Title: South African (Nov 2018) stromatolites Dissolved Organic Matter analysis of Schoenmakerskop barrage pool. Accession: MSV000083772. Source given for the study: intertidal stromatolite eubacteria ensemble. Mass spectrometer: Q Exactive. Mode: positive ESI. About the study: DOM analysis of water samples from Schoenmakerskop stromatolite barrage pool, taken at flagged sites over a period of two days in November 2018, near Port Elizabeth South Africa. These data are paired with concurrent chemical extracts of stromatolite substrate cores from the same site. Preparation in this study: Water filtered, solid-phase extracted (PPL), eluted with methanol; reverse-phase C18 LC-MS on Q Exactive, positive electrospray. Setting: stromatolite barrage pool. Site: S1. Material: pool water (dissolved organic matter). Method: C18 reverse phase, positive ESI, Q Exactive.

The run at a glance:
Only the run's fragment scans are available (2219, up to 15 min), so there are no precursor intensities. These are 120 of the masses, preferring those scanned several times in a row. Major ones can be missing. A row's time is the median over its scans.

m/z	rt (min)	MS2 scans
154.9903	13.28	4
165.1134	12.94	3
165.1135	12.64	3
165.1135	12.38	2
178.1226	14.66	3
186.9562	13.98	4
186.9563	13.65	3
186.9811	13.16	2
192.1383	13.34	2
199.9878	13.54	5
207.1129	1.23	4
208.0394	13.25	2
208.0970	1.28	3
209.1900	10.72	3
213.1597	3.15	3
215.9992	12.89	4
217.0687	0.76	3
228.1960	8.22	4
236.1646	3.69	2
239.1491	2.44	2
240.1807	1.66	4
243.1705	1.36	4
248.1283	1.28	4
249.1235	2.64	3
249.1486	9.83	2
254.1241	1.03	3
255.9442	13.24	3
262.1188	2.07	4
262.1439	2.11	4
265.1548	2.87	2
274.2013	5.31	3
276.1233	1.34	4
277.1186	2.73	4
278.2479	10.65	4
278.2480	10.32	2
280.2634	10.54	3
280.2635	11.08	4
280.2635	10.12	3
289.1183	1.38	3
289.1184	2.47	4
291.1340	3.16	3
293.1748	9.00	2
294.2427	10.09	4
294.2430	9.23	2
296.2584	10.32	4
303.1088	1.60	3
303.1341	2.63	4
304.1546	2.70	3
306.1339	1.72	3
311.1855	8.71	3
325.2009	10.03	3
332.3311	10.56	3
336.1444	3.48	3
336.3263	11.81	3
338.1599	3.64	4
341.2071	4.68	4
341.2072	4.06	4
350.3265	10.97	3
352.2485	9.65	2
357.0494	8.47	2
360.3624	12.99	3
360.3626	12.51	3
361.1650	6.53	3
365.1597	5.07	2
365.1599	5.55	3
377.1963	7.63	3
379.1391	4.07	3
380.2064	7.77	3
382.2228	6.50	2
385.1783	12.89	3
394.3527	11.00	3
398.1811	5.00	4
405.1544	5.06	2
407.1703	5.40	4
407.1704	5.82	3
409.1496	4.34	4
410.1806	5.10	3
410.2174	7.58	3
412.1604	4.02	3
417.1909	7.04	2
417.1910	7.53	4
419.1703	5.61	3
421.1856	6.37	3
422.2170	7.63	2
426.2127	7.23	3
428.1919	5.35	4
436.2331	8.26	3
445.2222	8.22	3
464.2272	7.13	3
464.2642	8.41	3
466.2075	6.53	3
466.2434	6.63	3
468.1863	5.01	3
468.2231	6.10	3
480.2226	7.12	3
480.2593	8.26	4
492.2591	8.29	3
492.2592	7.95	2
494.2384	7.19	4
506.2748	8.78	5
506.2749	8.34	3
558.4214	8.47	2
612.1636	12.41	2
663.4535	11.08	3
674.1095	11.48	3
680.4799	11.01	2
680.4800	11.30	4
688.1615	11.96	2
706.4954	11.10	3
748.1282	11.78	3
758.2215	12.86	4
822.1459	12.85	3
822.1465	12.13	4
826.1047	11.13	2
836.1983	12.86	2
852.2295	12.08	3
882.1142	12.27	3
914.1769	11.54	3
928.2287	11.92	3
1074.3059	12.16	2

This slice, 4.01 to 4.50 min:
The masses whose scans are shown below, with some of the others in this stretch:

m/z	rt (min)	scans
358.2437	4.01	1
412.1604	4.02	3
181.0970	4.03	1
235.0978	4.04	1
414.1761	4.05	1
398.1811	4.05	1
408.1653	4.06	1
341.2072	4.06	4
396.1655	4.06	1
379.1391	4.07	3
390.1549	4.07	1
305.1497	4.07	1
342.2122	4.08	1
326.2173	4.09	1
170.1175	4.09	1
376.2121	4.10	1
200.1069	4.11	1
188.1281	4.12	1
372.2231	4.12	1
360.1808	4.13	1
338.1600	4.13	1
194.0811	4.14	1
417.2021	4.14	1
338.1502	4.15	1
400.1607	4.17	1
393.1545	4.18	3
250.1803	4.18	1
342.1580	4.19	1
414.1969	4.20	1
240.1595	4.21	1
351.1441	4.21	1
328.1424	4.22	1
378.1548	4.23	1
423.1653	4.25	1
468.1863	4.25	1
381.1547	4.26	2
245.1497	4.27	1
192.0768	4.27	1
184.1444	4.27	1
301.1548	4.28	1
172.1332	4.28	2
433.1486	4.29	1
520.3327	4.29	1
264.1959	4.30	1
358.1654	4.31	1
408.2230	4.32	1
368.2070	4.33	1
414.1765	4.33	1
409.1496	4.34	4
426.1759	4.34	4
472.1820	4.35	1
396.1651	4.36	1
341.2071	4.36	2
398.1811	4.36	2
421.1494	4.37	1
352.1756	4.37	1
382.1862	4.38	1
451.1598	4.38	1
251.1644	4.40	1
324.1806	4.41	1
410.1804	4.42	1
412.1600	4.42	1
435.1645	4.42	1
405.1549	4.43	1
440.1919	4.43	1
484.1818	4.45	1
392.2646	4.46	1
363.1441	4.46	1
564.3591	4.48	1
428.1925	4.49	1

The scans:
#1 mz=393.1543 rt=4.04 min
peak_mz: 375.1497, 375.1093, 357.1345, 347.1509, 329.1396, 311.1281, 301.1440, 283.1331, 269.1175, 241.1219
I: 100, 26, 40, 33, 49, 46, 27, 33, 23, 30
Not annotated.

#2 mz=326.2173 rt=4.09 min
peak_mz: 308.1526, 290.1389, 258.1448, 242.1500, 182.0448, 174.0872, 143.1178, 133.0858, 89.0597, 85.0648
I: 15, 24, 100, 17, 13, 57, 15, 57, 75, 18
By mass alone: 174.0872 C6H12N3O3+, 143.1178 C7H15N2O+, 133.0858 C6H13O3+, 89.0597 C4H9O2+, 85.0648 C5H9O+. Often a marker: 133.0858 (polyethylene glycol unit), 89.0597 (polyethylene glycol unit); isomers are possible.

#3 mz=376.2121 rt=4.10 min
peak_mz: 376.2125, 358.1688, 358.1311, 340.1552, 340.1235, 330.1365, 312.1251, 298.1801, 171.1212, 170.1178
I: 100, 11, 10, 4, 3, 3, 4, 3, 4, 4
By mass alone: 170.1178 C9H16NO2+.

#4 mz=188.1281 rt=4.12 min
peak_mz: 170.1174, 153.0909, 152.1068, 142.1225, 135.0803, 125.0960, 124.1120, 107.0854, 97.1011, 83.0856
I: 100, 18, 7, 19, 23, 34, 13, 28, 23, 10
Tentatively 9-amino-9-oxononanoic acid, NC(=O)CCCCCCCC(=O)O (C9H17NO3, [M+H]+). Class: Fatty Acyls.
Possible structures for C9H17NO3 [M+H]+ (probability): 9-amino-9-oxononanoic acid, NC(=O)CCCCCCCC(=O)O, p=0.53 | 8-amino-7-oxononanoic acid, CC(N)C(=O)CCCCCC(=O)O, p=0.07 | 8-amino-2-methyl-8-oxooctanoic acid, CC(CCCCCC(N)=O)C(=O)O, p=0.05 | other, p=0.35
Peaks: 170.1174 C9H16NO2+ | 153.0909 C9H13O2+ | 152.1068 C9H14NO+ | 142.1225 C8H16NO+ | 135.0803 C9H11O+ | 125.0960 C8H13O+ | 124.1120 C8H14N+ | 107.0854 C8H11+ | 97.1011 C7H13+ | 83.0856 C6H11+

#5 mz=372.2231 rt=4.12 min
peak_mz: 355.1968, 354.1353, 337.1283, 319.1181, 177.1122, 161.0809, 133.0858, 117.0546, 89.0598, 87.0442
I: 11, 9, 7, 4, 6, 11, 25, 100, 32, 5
[M+NH4]+ of C15H30O9, probably COC(=O)COCCOCCOCCOCCOCCOCCO. Class: Carboxylic acids and derivatives.
Possible structures for C15H30O9 [M+NH4]+ (probability): COC(=O)COCCOCCOCCOCCOCCOCCO, p=0.72 | O=C(O)CCOCCOCCOCCOCCOCCOCCO, p=0.05 | other, p=0.23
Peaks: 355.1968 C15H31O9+ | 177.1122 C8H17O4+ from *CCOCCOCCOCCO | 161.0809 C7H13O4+ | 133.0858 C6H13O3+ from *CCOCCOCCO | 117.0546 C5H9O3+ | 89.0598 C4H9O2+ from *CCOCCO | 87.0442 C4H7O2+

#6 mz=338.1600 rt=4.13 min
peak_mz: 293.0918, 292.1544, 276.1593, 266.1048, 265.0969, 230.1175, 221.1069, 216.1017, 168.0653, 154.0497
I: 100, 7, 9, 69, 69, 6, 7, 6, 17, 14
By mass alone: 168.0653 C8H10NO3+, 154.0497 C7H8NO3+.

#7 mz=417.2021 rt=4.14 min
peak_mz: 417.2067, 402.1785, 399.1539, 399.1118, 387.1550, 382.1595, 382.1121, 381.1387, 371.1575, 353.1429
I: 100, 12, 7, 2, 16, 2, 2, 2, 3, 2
Unknown.

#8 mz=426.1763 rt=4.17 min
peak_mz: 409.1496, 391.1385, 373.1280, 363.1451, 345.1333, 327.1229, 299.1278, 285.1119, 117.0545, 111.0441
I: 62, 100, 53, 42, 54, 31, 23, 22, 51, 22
Best ion formula, uncertain: C20H28NO9+. Another ion of the same compound would help confirm this.
Peaks: 409.1496 C20H25O9+ | 391.1385 C20H23O8+ | 373.1280 C20H21O7+ | 345.1333 C19H21O6+ | 327.1229 C19H19O5+ | 299.1278 C18H19O4+ | 285.1119 C17H17O4+ | 117.0545 C5H9O3+ | 111.0441 C6H7O2+

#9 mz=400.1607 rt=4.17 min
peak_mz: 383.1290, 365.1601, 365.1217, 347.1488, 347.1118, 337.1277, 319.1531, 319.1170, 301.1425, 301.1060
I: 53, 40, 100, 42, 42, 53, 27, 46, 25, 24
Ion C18H26NO9+, likely [M+NH4]+ of C18H22O9; structure open.
Peaks: 347.1118 C18H19O7+ | 337.1277 C17H21O7+ | 319.1170 C17H19O6+ | 301.1060 C17H17O5+

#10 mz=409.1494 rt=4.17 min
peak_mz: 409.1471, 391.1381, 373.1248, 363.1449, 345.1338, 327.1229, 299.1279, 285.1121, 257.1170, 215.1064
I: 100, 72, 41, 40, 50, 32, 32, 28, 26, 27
Ion C20H25O9+, likely [M+H]+ of C20H24O9; structure open.
Possible structures for C20H24O9 [M+H]+ (probability): Eurycomanone, C=C1C(O)C2(O)OCC34C(CC5C(C)=CC(=O)C(O)C5(C)C23)OC(=O)C(O)C14O, p=0.09 | CC1C(=O)OC2C(O)C34C5CC(C(C)(C)C)C36CC(=O)OC6OC4(C(=O)O5)C12O, p=0.08 | CC1=CC(=O)C(O)C2(C)C1CC1OC(=O)C(O)C3(O)C(C)C4(O)C(=O)OCC13C42, p=0.03 | other, p=0.80
Peaks: 409.1471 precursor | 391.1381 C20H23O8+ | 345.1338 C19H21O6+ | 327.1229 C19H19O5+ | 299.1279 C18H19O4+ | 285.1121 C17H17O4+ | 257.1170 C16H17O3+ | 215.1064 C14H15O2+

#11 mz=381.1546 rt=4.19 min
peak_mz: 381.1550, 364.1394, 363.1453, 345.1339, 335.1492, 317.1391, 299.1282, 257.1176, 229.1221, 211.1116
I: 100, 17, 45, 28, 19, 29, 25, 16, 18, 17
Ion C19H25O8+, likely [M+H]+ of C19H24O8; structure open.
Peaks: 381.1550 precursor | 345.1339 C19H21O6+ | 335.1492 C18H23O6+ | 317.1391 C18H21O5+ | 299.1282 C18H19O4+ | 257.1176 C16H17O3+ | 229.1221 C15H17O2+ | 211.1116 C15H15O+

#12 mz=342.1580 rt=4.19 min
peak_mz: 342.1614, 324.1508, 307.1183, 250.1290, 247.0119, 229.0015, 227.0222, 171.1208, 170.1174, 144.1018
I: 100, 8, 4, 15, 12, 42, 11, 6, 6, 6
By mass alone: 170.1174 C9H16NO2+, 144.1018 C7H14NO2+.

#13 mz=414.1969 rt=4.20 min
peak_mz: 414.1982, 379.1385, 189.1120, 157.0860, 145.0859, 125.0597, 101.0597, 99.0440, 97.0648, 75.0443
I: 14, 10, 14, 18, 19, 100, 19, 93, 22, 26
Ion C16H32NO11+, likely [M+NH4]+ of C16H28O11; structure open.
Peaks: 414.1982 precursor | 189.1120 C9H17O4+ | 157.0860 C8H13O3+ | 145.0859 C7H13O3+ | 125.0597 C7H9O2+ | 101.0597 C5H9O2+ | 99.0440 C5H7O2+ | 97.0648 C6H9O+ | 75.0443 C3H7O2+

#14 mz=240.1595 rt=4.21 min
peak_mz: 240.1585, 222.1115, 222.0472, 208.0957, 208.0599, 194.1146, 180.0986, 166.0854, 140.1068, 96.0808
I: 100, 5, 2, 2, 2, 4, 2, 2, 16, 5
Ion C13H22NO3+, likely [M+H]+ of C13H21NO3; structure open.
Possible structures for C13H21NO3 [M+H]+ (probability): CC=C(C)C(=O)OC1CC2CC(O)C(C1)N2C, p=0.10 | Macrophylline, CC=C(C)C(=O)OCC1C(O)CN2CCCC12, p=0.08 | CC=C(C)C(=O)OC1CC2CCC(C1O)N2C (in silico), p=0.05 | other, p=0.77
Peaks: 240.1585 precursor | 166.0854 C9H12NO2+ | 140.1068 C8H14NO+ | 96.0808 C6H10N+

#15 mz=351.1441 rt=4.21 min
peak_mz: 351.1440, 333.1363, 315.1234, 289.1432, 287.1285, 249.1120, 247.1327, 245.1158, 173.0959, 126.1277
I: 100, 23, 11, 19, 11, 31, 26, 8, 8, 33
Ion C18H23O7+, likely [M+H]+ of C18H22O7; structure open.
Possible structures for C18H22O7 [M+H]+ (probability): CCc1oc(=O)cc2c1CC1OC(=O)C3(C)C(O)C(O)C(O)C2(C)C13, p=0.10 | CC(C)c1oc(=O)cc2c1C(O)C1OC(=O)C3CC(O)C(O)C2(C)C31, p=0.07 | other, p=0.83
Peaks: 351.1440 precursor | 315.1234 C18H19O5+ | 289.1432 C17H21O4+ | 287.1285 C17H19O4+ | 249.1120 C14H17O4+ | 247.1327 C15H19O3+ | 173.0959 C12H13O+

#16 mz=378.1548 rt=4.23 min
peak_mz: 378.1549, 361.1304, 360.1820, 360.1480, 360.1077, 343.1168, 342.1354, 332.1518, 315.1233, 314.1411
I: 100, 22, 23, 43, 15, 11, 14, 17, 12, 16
Ion C19H24NO7+, likely [M+H]+ of C19H23NO7; structure open.

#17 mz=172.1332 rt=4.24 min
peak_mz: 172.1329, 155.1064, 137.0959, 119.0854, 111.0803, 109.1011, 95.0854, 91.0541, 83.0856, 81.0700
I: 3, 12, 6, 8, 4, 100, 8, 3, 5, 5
Ion C9H18NO2+, likely [M+NH4]+ of C9H14O2; structure open.
Peaks: 172.1329 precursor | 155.1064 C9H15O2+ | 137.0959 C9H13O+ | 119.0854 C9H11+ | 111.0803 C7H11O+ | 109.1011 C8H13+ | 95.0854 C7H11+ | 83.0856 C6H11+ | 81.0700 C6H9+

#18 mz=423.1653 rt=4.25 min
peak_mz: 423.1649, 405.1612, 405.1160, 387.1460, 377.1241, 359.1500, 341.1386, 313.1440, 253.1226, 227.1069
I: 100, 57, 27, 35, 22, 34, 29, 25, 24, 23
Best ion formula, uncertain: C21H27O9+.
Peaks: 423.1649 precursor | 341.1386 C20H21O5+ | 313.1440 C19H21O4+ | 253.1226 C17H17O2+ | 227.1069 C15H15O2+

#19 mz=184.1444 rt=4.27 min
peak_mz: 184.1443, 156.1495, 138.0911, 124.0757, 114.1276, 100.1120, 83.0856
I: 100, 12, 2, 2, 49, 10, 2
Ion C9H18N3O+, likely [M+H]+ of C9H17N3O; structure open. Class: Carboxylic acids and derivatives.
Possible structures for C9H17N3O [M+H]+ (probability): CCCCCC1C(=O)N=C(N)N1C (in silico), p=0.16 | other, p=0.84
Peaks: 184.1443 precursor | 156.1495 C8H18N3+ | 124.0757 C7H10NO+ | 114.1276 C7H16N+ | 100.1120 C6H14N+ | 83.0856 C6H11+

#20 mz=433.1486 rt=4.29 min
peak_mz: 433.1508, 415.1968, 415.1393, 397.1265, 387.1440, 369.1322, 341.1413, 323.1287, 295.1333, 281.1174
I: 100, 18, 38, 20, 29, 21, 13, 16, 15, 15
Best ion formula, uncertain: C22H25O9+. May be an in-source fragment.
Peaks: 433.1508 precursor | 415.1393 C22H23O8+ | 387.1440 C21H23O7+ | 369.1322 C21H21O6+ | 295.1333 C19H19O3+ | 281.1174 C18H17O3+

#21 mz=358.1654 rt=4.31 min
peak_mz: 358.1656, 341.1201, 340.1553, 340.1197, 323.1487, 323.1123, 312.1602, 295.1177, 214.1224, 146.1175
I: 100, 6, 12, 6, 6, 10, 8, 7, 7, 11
Composition C20H24NO5+; not identified further.

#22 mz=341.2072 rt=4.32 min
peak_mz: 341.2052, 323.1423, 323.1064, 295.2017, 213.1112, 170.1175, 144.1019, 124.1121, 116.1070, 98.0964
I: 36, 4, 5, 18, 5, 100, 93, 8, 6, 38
[M+H]+ of C17H28N2O5: Perindoprilat, CCCC(NC(C)C(=O)N1C(C(=O)O)CC2CCCCC21)C(=O)O, or an isomer much like it. Class: Carboxylic acids and derivatives.
Peaks: 341.2052 precursor | 295.2017 C16H27N2O3+ | 213.1112 C11H17O4+ | 170.1175 C9H16NO2+ | 144.1019 C7H14NO2+ | 124.1121 C8H14N+ | 116.1070 C6H14NO+ | 98.0964 C6H12N+

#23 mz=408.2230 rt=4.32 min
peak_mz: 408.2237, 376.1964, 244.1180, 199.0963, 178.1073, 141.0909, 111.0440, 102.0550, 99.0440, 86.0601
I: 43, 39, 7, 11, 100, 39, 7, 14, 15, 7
Best ion formula, uncertain: C18H34NO9+.
Peaks: 408.2237 precursor | 376.1964 C17H30NO8+ | 244.1180 C11H18NO5+ | 199.0963 C10H15O4+ | 178.1073 C7H16NO4+ | 141.0909 C8H13O2+ | 111.0440 C6H7O2+ | 102.0550 C4H8NO2+ | 99.0440 C5H7O2+ | 86.0601 C4H8NO+

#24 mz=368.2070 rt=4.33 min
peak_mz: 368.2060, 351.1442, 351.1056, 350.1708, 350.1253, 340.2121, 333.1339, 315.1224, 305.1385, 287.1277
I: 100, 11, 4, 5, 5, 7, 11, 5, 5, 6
Mass differences fit CO to 340.2121.

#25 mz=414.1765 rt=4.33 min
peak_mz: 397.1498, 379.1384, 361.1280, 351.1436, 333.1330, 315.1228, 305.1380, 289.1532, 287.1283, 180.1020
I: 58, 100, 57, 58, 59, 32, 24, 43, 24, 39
Composition C19H28NO9+; not identified further.
Peaks: 397.1498 C19H25O9+ | 379.1384 C19H23O8+ | 361.1280 C19H21O7+ | 351.1436 C18H23O7+ | 333.1330 C18H21O6+ | 315.1228 C18H19O5+ | 305.1380 C17H21O5+ | 287.1283 C17H19O4+ | 180.1020 C10H14NO2+

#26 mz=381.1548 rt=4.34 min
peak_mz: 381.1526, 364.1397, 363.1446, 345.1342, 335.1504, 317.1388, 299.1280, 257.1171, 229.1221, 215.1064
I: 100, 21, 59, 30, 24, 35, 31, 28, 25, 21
Ion C19H25O8+, likely [M+H]+ of C19H24O8; structure open.
Peaks: 381.1526 precursor | 363.1446 C19H23O7+ | 317.1388 C18H21O5+ | 299.1280 C18H19O4+ | 257.1171 C16H17O3+ | 229.1221 C15H17O2+ | 215.1064 C14H15O2+

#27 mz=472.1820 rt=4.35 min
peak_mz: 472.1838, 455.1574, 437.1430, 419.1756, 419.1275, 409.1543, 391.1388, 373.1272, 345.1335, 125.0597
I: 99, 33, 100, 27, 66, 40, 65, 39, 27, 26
Ion C21H30NO11+, likely [M+NH4]+ of C21H26O11; structure open.
Peaks: 472.1838 precursor | 437.1430 C21H25O10+ | 391.1388 C20H23O8+ | 373.1272 C20H21O7+ | 345.1335 C19H21O6+ | 125.0597 C7H9O2+

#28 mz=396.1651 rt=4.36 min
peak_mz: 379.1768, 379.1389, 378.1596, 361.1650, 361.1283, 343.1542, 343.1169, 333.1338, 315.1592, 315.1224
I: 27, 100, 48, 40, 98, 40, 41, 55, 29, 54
Composition C19H26NO8+; not identified further.
Peaks: 379.1389 C19H23O8+ | 361.1283 C19H21O7+ | 343.1169 C19H19O6+ | 333.1338 C18H21O6+ | 315.1224 C18H19O5+

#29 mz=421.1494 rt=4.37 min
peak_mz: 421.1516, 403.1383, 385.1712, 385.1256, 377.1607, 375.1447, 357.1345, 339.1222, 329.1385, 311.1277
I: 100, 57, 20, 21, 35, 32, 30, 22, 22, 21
Composition C21H25O9+; not identified further.
Peaks: 421.1516 precursor | 403.1383 C21H23O8+ | 375.1447 C20H23O7+ | 339.1222 C20H19O5+ | 329.1385 C19H21O5+ | 311.1277 C19H19O4+

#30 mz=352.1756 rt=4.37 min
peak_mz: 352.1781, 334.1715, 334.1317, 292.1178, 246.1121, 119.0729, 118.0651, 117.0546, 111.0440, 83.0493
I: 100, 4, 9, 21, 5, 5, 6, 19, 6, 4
By mass alone: 118.0651 C8H8N+, 117.0546 C5H9O3+, 111.0440 C6H7O2+, 83.0493 C5H7O+.

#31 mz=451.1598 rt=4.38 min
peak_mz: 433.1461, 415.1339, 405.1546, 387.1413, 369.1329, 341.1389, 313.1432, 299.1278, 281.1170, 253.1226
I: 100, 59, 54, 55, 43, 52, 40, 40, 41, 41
Best ion formula, uncertain: C22H27O10+.
Peaks: 405.1546 C21H25O8+ | 369.1329 C21H21O6+ | 341.1389 C20H21O5+ | 313.1432 C19H21O4+ | 299.1278 C18H19O4+ | 281.1170 C18H17O3+ | 253.1226 C17H17O2+

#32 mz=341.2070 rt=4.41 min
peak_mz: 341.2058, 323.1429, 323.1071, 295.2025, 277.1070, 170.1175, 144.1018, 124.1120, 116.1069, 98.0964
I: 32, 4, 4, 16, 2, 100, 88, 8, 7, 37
[M+H]+ of C17H28N2O5: Perindoprilat, CCCC(NC(C)C(=O)N1C(C(=O)O)CC2CCCCC21)C(=O)O, or an isomer much like it. Class: Carboxylic acids and derivatives.
Peaks: 341.2058 precursor | 295.2025 C16H27N2O3+ | 170.1175 C9H16NO2+ | 144.1018 C7H14NO2+ | 124.1120 C8H14N+ | 116.1069 C6H14NO+ | 98.0964 C6H12N+

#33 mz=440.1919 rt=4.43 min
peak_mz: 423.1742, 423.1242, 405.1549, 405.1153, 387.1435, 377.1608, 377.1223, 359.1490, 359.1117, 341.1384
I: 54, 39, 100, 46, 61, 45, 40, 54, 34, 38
Ion C21H30NO9+, likely [M+NH4]+ of C21H26O9; structure open.
Peaks: 405.1549 C21H25O8+ | 387.1435 C21H23O7+ | 377.1223 C19H21O8+ | 359.1490 C20H23O6+ | 359.1117 C19H19O7+ | 341.1384 C20H21O5+

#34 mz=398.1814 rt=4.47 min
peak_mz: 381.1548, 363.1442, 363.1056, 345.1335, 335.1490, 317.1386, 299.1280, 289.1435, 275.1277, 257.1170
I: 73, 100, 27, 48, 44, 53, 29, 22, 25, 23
Ion C19H28NO8+, likely [M+NH4]+ of C19H24O8; structure open.
Peaks: 381.1548 C19H25O8+ | 363.1442 C19H23O7+ | 345.1335 C19H21O6+ | 335.1490 C18H23O6+ | 317.1386 C18H21O5+ | 299.1280 C18H19O4+ | 289.1435 C17H21O4+ | 275.1277 C16H19O4+ | 257.1170 C16H17O3+

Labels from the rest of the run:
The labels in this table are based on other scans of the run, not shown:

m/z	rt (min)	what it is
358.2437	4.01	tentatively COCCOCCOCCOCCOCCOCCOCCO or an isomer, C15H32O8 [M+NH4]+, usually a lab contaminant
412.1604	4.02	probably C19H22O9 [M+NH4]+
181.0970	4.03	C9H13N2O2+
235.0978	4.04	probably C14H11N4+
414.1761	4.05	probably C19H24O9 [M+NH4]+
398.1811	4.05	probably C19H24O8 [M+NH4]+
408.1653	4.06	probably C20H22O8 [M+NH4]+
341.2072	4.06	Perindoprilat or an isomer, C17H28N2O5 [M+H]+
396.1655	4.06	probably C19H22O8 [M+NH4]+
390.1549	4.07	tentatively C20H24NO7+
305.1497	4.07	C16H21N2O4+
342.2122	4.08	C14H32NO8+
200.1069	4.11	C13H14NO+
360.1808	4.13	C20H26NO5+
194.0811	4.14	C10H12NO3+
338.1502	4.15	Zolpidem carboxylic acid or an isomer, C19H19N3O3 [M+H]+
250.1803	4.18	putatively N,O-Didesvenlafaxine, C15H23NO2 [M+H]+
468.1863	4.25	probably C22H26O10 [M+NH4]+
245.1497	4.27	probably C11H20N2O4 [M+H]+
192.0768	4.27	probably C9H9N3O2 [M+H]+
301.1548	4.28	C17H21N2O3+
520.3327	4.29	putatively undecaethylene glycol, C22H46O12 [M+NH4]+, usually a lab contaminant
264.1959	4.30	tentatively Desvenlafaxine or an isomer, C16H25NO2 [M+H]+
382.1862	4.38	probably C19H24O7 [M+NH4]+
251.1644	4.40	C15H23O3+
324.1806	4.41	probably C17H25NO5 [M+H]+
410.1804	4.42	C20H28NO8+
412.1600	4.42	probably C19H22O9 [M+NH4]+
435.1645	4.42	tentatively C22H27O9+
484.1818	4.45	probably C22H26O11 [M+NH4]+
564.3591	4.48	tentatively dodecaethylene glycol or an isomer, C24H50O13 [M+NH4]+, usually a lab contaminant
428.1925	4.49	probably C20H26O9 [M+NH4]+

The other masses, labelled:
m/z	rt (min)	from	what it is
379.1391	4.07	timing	probably [M+H-H2O]+ of the molecule that gives 414.1761 (C19H24O9)
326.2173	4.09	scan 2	unknown
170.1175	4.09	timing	probably [M+H-H2O]+ of the molecule that gives 188.1281 (tentatively 9-amino-9-oxononanoic acid)
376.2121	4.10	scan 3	unknown
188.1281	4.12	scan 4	tentatively 9-amino-9-oxononanoic acid, C9H17NO3 [M+H]+
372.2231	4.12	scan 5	likely COC(=O)COCCOCCOCCOCCOCCOCCO, C15H30O9 [M+NH4]+, usually a lab contaminant
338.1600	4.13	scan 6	unknown
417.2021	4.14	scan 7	unknown
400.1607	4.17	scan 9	probably C18H22O9 [M+NH4]+
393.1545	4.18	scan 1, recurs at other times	unknown (perhaps background, or a peak's tail)
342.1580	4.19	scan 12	unknown
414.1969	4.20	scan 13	probably C16H28O11 [M+NH4]+
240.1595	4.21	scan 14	probably C13H21NO3 [M+H]+
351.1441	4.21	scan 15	probably C18H22O7 [M+H]+
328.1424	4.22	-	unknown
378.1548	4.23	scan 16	probably C19H23NO7 [M+H]+
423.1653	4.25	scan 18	tentatively C21H27O9+
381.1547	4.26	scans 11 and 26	probably C19H24O8 [M+H]+
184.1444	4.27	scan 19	probably C9H17N3O [M+H]+
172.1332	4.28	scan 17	probably C9H14O2 [M+NH4]+
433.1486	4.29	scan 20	tentatively C22H25O9+
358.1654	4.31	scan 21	probably C20H24NO5+
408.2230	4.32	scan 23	tentatively C18H34NO9+
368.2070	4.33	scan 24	unknown
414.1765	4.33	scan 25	C19H28NO9+
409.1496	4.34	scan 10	probably C20H24O9 [M+H]+
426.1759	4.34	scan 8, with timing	probably [M+NH4]+ of the molecule that gives 409.1496 (C20H24O9)
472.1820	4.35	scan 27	probably C21H26O11 [M+NH4]+
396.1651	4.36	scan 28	C19H26NO8+
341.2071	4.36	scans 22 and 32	Perindoprilat or an isomer, C17H28N2O5 [M+H]+
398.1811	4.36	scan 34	probably C19H24O8 [M+NH4]+
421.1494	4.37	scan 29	C21H25O9+
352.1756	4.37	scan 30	unknown
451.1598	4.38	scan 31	tentatively C22H27O10+
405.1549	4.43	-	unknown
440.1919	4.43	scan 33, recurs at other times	probably C21H26O9 [M+NH4]+ (perhaps background, or a peak's tail)
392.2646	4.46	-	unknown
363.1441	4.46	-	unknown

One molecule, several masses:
- At 4.05 min, 2 masses probably come from one molecule, C19H24O9: 414.1761 [M+NH4]+ and 379.1391 [M+H-H2O]+.
- At 4.12 min, 2 masses probably come from one molecule, tentatively 9-amino-9-oxononanoic acid (C9H17NO3): 188.1281 [M+H]+ and 170.1175 [M+H-H2O]+.
- At 4.34 min, 2 masses probably come from one molecule, C20H24O9: 409.1496 [M+H]+ and 426.1759 [M+NH4]+.